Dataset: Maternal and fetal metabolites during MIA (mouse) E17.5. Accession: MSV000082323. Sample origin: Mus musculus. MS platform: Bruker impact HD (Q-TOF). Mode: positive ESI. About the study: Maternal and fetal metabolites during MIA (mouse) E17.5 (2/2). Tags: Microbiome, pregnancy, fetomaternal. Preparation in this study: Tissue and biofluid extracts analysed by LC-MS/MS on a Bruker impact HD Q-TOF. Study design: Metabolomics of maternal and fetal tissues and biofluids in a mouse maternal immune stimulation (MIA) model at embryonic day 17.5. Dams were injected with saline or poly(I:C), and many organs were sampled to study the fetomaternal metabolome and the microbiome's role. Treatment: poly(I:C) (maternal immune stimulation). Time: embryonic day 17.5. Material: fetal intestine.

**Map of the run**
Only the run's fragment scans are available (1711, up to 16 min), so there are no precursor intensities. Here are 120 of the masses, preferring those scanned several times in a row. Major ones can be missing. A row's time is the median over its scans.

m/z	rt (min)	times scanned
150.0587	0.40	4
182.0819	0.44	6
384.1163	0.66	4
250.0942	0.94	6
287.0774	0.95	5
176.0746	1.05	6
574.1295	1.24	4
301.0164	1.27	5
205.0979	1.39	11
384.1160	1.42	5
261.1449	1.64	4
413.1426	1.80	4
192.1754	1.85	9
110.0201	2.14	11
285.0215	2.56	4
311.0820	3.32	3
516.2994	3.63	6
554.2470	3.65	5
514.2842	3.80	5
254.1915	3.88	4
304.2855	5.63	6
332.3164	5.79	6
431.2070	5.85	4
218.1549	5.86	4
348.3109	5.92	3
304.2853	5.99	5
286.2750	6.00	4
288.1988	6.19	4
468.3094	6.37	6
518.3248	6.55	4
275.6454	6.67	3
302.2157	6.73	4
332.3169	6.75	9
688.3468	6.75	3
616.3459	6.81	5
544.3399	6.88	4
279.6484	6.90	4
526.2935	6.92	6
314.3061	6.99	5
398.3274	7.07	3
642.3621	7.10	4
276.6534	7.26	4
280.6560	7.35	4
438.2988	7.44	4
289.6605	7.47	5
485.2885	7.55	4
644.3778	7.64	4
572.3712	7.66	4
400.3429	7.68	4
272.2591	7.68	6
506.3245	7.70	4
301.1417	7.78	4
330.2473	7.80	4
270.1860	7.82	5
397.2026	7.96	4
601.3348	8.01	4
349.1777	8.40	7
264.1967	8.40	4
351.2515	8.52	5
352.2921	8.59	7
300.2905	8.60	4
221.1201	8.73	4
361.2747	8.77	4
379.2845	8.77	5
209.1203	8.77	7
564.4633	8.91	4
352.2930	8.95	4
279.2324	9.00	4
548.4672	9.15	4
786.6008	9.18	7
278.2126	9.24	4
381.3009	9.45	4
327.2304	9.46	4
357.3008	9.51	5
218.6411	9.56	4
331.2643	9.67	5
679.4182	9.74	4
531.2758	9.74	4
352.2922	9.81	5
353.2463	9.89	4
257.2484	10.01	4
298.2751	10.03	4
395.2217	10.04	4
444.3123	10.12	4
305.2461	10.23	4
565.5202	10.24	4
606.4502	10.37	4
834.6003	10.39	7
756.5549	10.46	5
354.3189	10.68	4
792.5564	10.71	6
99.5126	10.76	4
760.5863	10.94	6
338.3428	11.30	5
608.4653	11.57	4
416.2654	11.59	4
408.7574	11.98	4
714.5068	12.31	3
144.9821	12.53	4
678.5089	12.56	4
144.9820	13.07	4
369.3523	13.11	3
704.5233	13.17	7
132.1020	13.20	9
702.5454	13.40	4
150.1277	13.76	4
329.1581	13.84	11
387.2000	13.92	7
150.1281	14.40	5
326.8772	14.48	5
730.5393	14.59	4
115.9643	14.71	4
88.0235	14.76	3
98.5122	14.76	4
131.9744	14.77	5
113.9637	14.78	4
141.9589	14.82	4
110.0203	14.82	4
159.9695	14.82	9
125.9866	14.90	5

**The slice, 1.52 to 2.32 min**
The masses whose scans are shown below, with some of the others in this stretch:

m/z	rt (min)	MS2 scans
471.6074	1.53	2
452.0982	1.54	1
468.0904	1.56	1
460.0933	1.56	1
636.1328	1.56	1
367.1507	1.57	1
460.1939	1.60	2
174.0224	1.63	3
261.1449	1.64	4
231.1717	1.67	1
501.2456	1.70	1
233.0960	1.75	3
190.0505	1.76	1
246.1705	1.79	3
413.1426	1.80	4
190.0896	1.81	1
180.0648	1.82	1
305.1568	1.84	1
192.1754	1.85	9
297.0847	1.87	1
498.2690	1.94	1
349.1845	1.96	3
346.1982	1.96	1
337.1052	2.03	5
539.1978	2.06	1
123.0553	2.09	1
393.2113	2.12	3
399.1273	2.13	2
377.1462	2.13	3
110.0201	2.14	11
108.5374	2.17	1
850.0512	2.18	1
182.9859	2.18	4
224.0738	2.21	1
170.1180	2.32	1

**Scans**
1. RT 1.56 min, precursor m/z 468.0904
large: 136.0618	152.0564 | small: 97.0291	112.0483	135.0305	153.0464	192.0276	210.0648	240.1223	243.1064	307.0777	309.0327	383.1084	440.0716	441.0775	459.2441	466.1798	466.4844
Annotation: Likely formula C17H18N5O9P ([M+H]+, ion C17H19N5O9P+). (p = 0.74). Likely class: Purine nucleotides.
Peak formulas, by exact mass: 97.0291 C5H5O2+; 135.0305 C5H3N4O+; 210.0648 C5H13N3O4P+
Possible structures for C17H18N5O9P [M+H]+ (probability): Nc1nc2c(ncn2C2OC(COP(=O)(O)Oc3ccccc3C=O)C(O)C2O)c(=O)[nH]1 0.39; Nc1nc2c(ncn2C2OC(COc3ccccc3C=O)C(OP(=O)(O)O)C2O)c(=O)[nH]1 0.08; other 0.53

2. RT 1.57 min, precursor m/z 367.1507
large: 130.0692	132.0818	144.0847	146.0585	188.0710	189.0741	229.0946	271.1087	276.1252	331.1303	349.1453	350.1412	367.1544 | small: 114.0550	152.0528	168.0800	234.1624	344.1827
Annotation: Mass differences fit 2 H2O to 331.1303. Fragments with one fitting formula: 132.0818 C9H10N+, 114.0550 C5H8NO2+.

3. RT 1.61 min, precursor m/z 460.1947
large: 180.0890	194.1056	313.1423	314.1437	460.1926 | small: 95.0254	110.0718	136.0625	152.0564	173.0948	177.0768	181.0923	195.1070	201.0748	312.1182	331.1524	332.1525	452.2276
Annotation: 5-methyltetrahydrofolic acid, CN1c2c(nc(N)[nH]c2=O)NCC1CNc1ccc(C(=O)NC(CCC(=O)O)C(=O)O)cc1 or a close isomer (C20H25N7O6, [M+H]+). (p = 0.93). Likely class: Pteridines and derivatives.
Peak formulas, by exact mass: 136.0625 C5H6N5+; 180.0890 C7H10N5O+; 194.1056 C10H14N2O2+•; 331.1524 C15H19N6O3+; 460.1926 C20H26N7O6+ (precursor)
Possible structures for C20H25N7O6 [M+H]+ (probability): 5-methyltetrahydrofolic acid, CN1c2c(nc(N)[nH]c2=O)NCC1CNc1ccc(C(=O)NC(CCC(=O)O)C(=O)O)cc1 0.46; other 0.54

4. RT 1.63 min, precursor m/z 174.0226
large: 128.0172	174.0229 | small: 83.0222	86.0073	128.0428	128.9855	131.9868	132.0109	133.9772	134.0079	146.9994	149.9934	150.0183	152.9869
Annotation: Likely formula C6H7NO3S ([M+H]+, ion C6H8NO3S+). (p = 0.92).
Peak formulas, by exact mass: 128.0172 C5H6NOS+ (CH2O2 lost); 132.0109 C4H6NO2S+ (C2H2O lost); 174.0229 C6H8NO3S+ (precursor)

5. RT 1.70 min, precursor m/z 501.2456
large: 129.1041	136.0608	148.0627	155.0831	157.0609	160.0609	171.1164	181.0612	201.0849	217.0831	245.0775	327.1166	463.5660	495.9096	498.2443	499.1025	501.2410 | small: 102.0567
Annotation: Fragments with one fitting formula: 157.0609 C6H9N2O3+.

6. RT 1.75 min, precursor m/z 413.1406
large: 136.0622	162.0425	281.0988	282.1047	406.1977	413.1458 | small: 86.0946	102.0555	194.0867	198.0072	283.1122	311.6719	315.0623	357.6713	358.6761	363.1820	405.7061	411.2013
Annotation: Tentatively N6-Threonylcarbamoyladenosine, CC(O)C(NC(=O)Nc1ncnc2c1ncn2C1OC(CO)C(O)C1O)C(=O)O (C15H20N6O8, [M+H]+). (p = 0.51). Likely class: Purine nucleosides.
Peak formulas, by exact mass: 102.0555 C4H8NO2+; 136.0622 C5H6N5+; 162.0425 C8H6N2O2+•; 413.1458 C15H21N6O8+ (precursor)
Possible structures for C15H20N6O8 [M+H]+ (probability): N6-Threonylcarbamoyladenosine, CC(O)C(NC(=O)Nc1ncnc2c1ncn2C1OC(CO)C(O)C1O)C(=O)O 0.51; CC(O)C(NC(=O)Nc1ncnc2c1ncn2C1(O)COC(CO)C1O)C(=O)O 0.07; CC(O)C(NC(=O)Nc1ncnc2c1ncn2C1(CO)OCC(O)C1O)C(=O)O 0.06; CC(O)C(N)C(=O)OC(=O)Nc1ncnc2c1ncn2C1OC(CO)C(O)C1O 0.03; other 0.33

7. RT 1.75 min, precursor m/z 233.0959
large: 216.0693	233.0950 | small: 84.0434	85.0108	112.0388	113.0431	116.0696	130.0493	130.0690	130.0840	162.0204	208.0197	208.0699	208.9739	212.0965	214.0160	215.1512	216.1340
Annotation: Likely formula C9H16N2O3S ([M+H]+, ion C9H17N2O3S+). (p = 0.71).
Peak formulas, by exact mass: 85.0108 C4H5S+; 112.0388 C5H6NO2+; 113.0431 C6H9S+; 130.0493 C5H8NO3+; 130.0690 C6H12NS+; 216.0693 C9H14NO3S+ (NH3 lost); 233.0950 C9H17N2O3S+ (precursor)

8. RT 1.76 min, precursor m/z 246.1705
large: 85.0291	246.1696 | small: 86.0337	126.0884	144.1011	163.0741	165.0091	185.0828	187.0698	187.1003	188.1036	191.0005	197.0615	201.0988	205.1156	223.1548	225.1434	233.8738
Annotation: Composition C12H24NO4+; not identified further. (p = 0.97).
Peak formulas, by exact mass: 85.0291 C4H5O2+; 144.1011 C7H14NO2+; 246.1696 C12H24NO4+ (precursor)

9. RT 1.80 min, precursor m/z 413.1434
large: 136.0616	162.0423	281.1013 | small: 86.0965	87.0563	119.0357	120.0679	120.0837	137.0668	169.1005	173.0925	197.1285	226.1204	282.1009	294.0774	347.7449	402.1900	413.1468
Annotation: Level 3: C15H20N6O8 | [M+H]+ | N6-Threonylcarbamoyladenosine or isomer | CC(O)C(NC(=O)Nc1ncnc2c1ncn2C1OC(CO)C(O)C1O)C(=O)O. Belongs to Nucleosides, nucleotides, and analogues / Purine nucleosides.
Peak formulas, by exact mass: 282.1009 C14H12N5O2+; 413.1468 C15H21N6O8+ (precursor)

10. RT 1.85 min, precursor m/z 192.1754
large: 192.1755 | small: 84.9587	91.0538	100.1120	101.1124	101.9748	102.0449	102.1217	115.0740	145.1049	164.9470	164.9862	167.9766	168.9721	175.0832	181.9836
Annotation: Composition C13H22N+; not identified further. (p = 0.93). Likely class: Benzene and substituted derivatives.
Peak formulas, by exact mass: 91.0538 C7H7+; 100.1120 C6H14N+ (C7H8 lost); 192.1755 C13H22N+ (precursor)

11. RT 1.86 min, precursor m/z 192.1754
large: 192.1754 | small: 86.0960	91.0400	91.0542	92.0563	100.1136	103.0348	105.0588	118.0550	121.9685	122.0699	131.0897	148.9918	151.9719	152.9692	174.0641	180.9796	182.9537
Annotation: Composition C13H22N+; not identified further. This scan alone may not settle the call. (p = 0.92).
Peak formulas, by exact mass: 86.0960 C5H12N+; 91.0542 C7H7+; 192.1754 C13H22N+ (precursor)

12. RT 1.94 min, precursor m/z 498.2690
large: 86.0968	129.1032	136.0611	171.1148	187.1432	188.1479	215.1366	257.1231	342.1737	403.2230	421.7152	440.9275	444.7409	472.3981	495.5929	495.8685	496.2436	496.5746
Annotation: Fragments with one fitting formula: 129.1032 C6H13N2O+, 86.0968 C5H12N+. Often a marker: 86.0968 (leucine or isoleucine immonium); isomers are possible.

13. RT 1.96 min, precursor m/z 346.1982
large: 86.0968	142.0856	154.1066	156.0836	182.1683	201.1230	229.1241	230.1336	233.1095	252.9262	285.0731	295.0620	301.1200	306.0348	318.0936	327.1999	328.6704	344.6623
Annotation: Composition C15H28N3O6+; not identified further. This scan alone may not settle the call. Much of the strong signal is not assigned to this ion.

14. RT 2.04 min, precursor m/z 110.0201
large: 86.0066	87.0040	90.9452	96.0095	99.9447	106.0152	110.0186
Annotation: Likely inorganic or metal-containing ion. This scan alone may not settle the call. (p = 0.78)

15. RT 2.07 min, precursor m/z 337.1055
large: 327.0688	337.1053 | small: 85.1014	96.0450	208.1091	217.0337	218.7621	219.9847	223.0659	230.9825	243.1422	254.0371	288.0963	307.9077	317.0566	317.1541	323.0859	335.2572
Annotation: Fragments with one fitting formula: 96.0450 C5H6NO+, 85.1014 C6H13+.

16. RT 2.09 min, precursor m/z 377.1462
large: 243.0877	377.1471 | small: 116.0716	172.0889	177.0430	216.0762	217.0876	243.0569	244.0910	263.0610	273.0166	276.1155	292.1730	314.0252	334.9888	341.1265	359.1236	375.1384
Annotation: Tentatively Riboflavin, Cc1cc2nc3c(=O)[nH]c(=O)nc-3n(CC(O)C(O)C(O)CO)c2cc1C (C17H20N4O6, [M+H]+). (p = 0.56). Likely class: Pteridines and derivatives.
Peak formulas, by exact mass: 116.0716 C5H10NO2+; 172.0889 C12H12O+•; 216.0762 C11H10N3O2+; 217.0876 C13H13O3+; 341.1265 C17H17N4O4+ (2 H2O lost); 377.1471 C17H21N4O6+ (precursor)
Possible structures for C17H20N4O6 [M+H]+ (probability): Riboflavin, Cc1cc2nc3c(=O)[nH]c(=O)nc-3n(CC(O)C(O)C(O)CO)c2cc1C 0.56; Cc1ccc2c(nc3c(=O)[nH]c(=O)nc-3n2CC(O)C(O)C(O)CO)c1C 0.12; Cc1cc2nc3[nH]c(=O)n(CC(O)C(O)C(O)CO)c(=O)c3nc2cc1C 0.05; other 0.27

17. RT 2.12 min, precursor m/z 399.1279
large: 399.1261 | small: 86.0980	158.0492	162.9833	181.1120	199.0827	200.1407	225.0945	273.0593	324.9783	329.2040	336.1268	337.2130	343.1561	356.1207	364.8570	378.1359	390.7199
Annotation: Elutes with scan 16, and the two masses fit one molecule, C17H20N4O6, as [M+H]+ there and [M+Na]+ here. So this ion is probably C17H20N4NaO6+.

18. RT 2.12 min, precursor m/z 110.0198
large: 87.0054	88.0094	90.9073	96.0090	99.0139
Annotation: Likely inorganic or metal-containing ion. This scan alone may not settle the call. (p = 0.78)

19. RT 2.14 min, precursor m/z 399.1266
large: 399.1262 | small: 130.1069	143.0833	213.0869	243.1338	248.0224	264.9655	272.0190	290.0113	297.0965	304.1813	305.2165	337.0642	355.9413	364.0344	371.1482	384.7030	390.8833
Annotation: Elutes with scan 16, and the two masses fit one molecule, C17H20N4O6, as [M+H]+ there and [M+Na]+ here. So this ion is probably C17H20N4NaO6+.

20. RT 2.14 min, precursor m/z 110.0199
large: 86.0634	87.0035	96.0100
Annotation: Likely inorganic or metal-containing ion. This scan alone may not settle the call. (p = 0.71)

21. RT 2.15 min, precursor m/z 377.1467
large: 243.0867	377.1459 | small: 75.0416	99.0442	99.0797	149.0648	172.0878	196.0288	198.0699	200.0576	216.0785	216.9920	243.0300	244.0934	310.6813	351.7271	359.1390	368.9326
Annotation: [M+H]+ of C17H20N4O6; probably Riboflavin, Cc1cc2nc3c(=O)[nH]c(=O)nc-3n(CC(O)C(O)C(O)CO)c2cc1C or a near isomer. (p = 0.78). Likely class: Pteridines and derivatives. This scan alone may not settle the call.
Peak formulas, by exact mass: 99.0442 C5H7O2+; 99.0797 C6H11O+; 172.0878 C10H10N3+; 200.0576 C11H8N2O2+•; 243.0300 C13H7O5+; 244.0934 C9H14N3O5+; 377.1459 C17H21N4O6+ (precursor)
Possible structures for C17H20N4O6 [M+H]+ (probability): Riboflavin, Cc1cc2nc3c(=O)[nH]c(=O)nc-3n(CC(O)C(O)C(O)CO)c2cc1C 0.45; Cc1ccc2c(nc3c(=O)[nH]c(=O)nc-3n2CC(O)C(O)C(O)CO)c1C 0.04; other 0.51

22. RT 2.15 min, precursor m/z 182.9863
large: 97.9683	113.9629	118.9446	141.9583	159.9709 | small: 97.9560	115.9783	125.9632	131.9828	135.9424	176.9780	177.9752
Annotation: Likely inorganic or metal-containing ion. (p = 0.80)

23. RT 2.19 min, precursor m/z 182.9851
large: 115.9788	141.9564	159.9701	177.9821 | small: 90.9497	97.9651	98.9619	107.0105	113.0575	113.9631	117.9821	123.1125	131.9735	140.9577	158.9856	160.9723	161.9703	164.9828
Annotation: Likely inorganic or metal-containing ion. (p = 0.80)

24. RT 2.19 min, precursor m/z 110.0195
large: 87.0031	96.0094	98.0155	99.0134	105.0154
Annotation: Likely inorganic or metal-containing ion. This scan alone may not settle the call. (p = 0.80)

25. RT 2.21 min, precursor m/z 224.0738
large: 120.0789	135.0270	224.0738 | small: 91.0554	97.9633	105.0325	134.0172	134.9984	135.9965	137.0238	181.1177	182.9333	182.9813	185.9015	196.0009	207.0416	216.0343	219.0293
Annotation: Best ion formula, uncertain: C11H14NO2S+.

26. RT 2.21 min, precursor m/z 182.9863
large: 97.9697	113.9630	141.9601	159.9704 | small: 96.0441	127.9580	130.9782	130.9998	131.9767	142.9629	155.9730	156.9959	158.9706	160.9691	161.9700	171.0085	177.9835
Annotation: Likely inorganic or metal-containing ion. (p = 0.80)

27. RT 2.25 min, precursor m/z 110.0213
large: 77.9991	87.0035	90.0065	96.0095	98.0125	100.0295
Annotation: Likely inorganic or metal-containing ion. (p = 0.81)

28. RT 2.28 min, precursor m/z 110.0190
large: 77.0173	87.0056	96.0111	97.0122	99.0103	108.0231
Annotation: Likely inorganic or metal-containing ion. This scan alone may not settle the call. (p = 0.80)

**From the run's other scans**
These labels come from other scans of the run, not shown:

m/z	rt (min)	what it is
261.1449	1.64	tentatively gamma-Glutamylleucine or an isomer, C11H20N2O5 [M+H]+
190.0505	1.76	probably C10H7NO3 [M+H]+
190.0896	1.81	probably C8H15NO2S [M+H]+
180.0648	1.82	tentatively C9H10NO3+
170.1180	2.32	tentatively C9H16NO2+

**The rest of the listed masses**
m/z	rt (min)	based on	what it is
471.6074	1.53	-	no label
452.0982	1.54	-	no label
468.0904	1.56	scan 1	probably C17H18N5O9P [M+H]+
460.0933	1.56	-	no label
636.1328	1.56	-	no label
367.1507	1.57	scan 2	no label
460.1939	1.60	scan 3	5-methyltetrahydrofolic acid or an isomer, C20H25N7O6 [M+H]+
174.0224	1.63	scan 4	probably C6H7NO3S [M+H]+
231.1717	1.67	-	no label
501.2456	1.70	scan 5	no label
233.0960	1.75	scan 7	probably C9H16N2O3S [M+H]+
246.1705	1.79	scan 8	C12H24NO4+
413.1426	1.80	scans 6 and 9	tentatively N6-Threonylcarbamoyladenosine, C15H20N6O8 [M+H]+
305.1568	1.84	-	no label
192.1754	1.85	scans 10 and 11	C13H22N+
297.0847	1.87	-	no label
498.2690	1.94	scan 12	no label
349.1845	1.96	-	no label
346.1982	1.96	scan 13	probably C15H28N3O6+ (the spectrum may be mixed)
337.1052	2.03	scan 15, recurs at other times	no label (perhaps background, or a peak's tail)
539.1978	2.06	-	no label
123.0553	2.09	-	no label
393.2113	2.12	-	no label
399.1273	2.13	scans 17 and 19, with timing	probably [M+Na]+ of the molecule that gives 377.1462 (likely Riboflavin or an isomer)
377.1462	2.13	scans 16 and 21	likely Riboflavin or an isomer, C17H20N4O6 [M+H]+
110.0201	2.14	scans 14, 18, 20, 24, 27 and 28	probably an inorganic or metal-containing ion
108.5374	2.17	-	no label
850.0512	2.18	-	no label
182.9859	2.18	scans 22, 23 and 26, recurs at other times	probably an inorganic or metal-containing ion (perhaps background, or a peak's tail)
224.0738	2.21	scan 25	tentatively C11H14NO2S+

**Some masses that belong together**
- At 2.13 min, 2 masses probably come from one molecule, likely Riboflavin or an isomer (C17H20N4O6): 377.1462 [M+H]+ and 399.1273 [M+Na]+.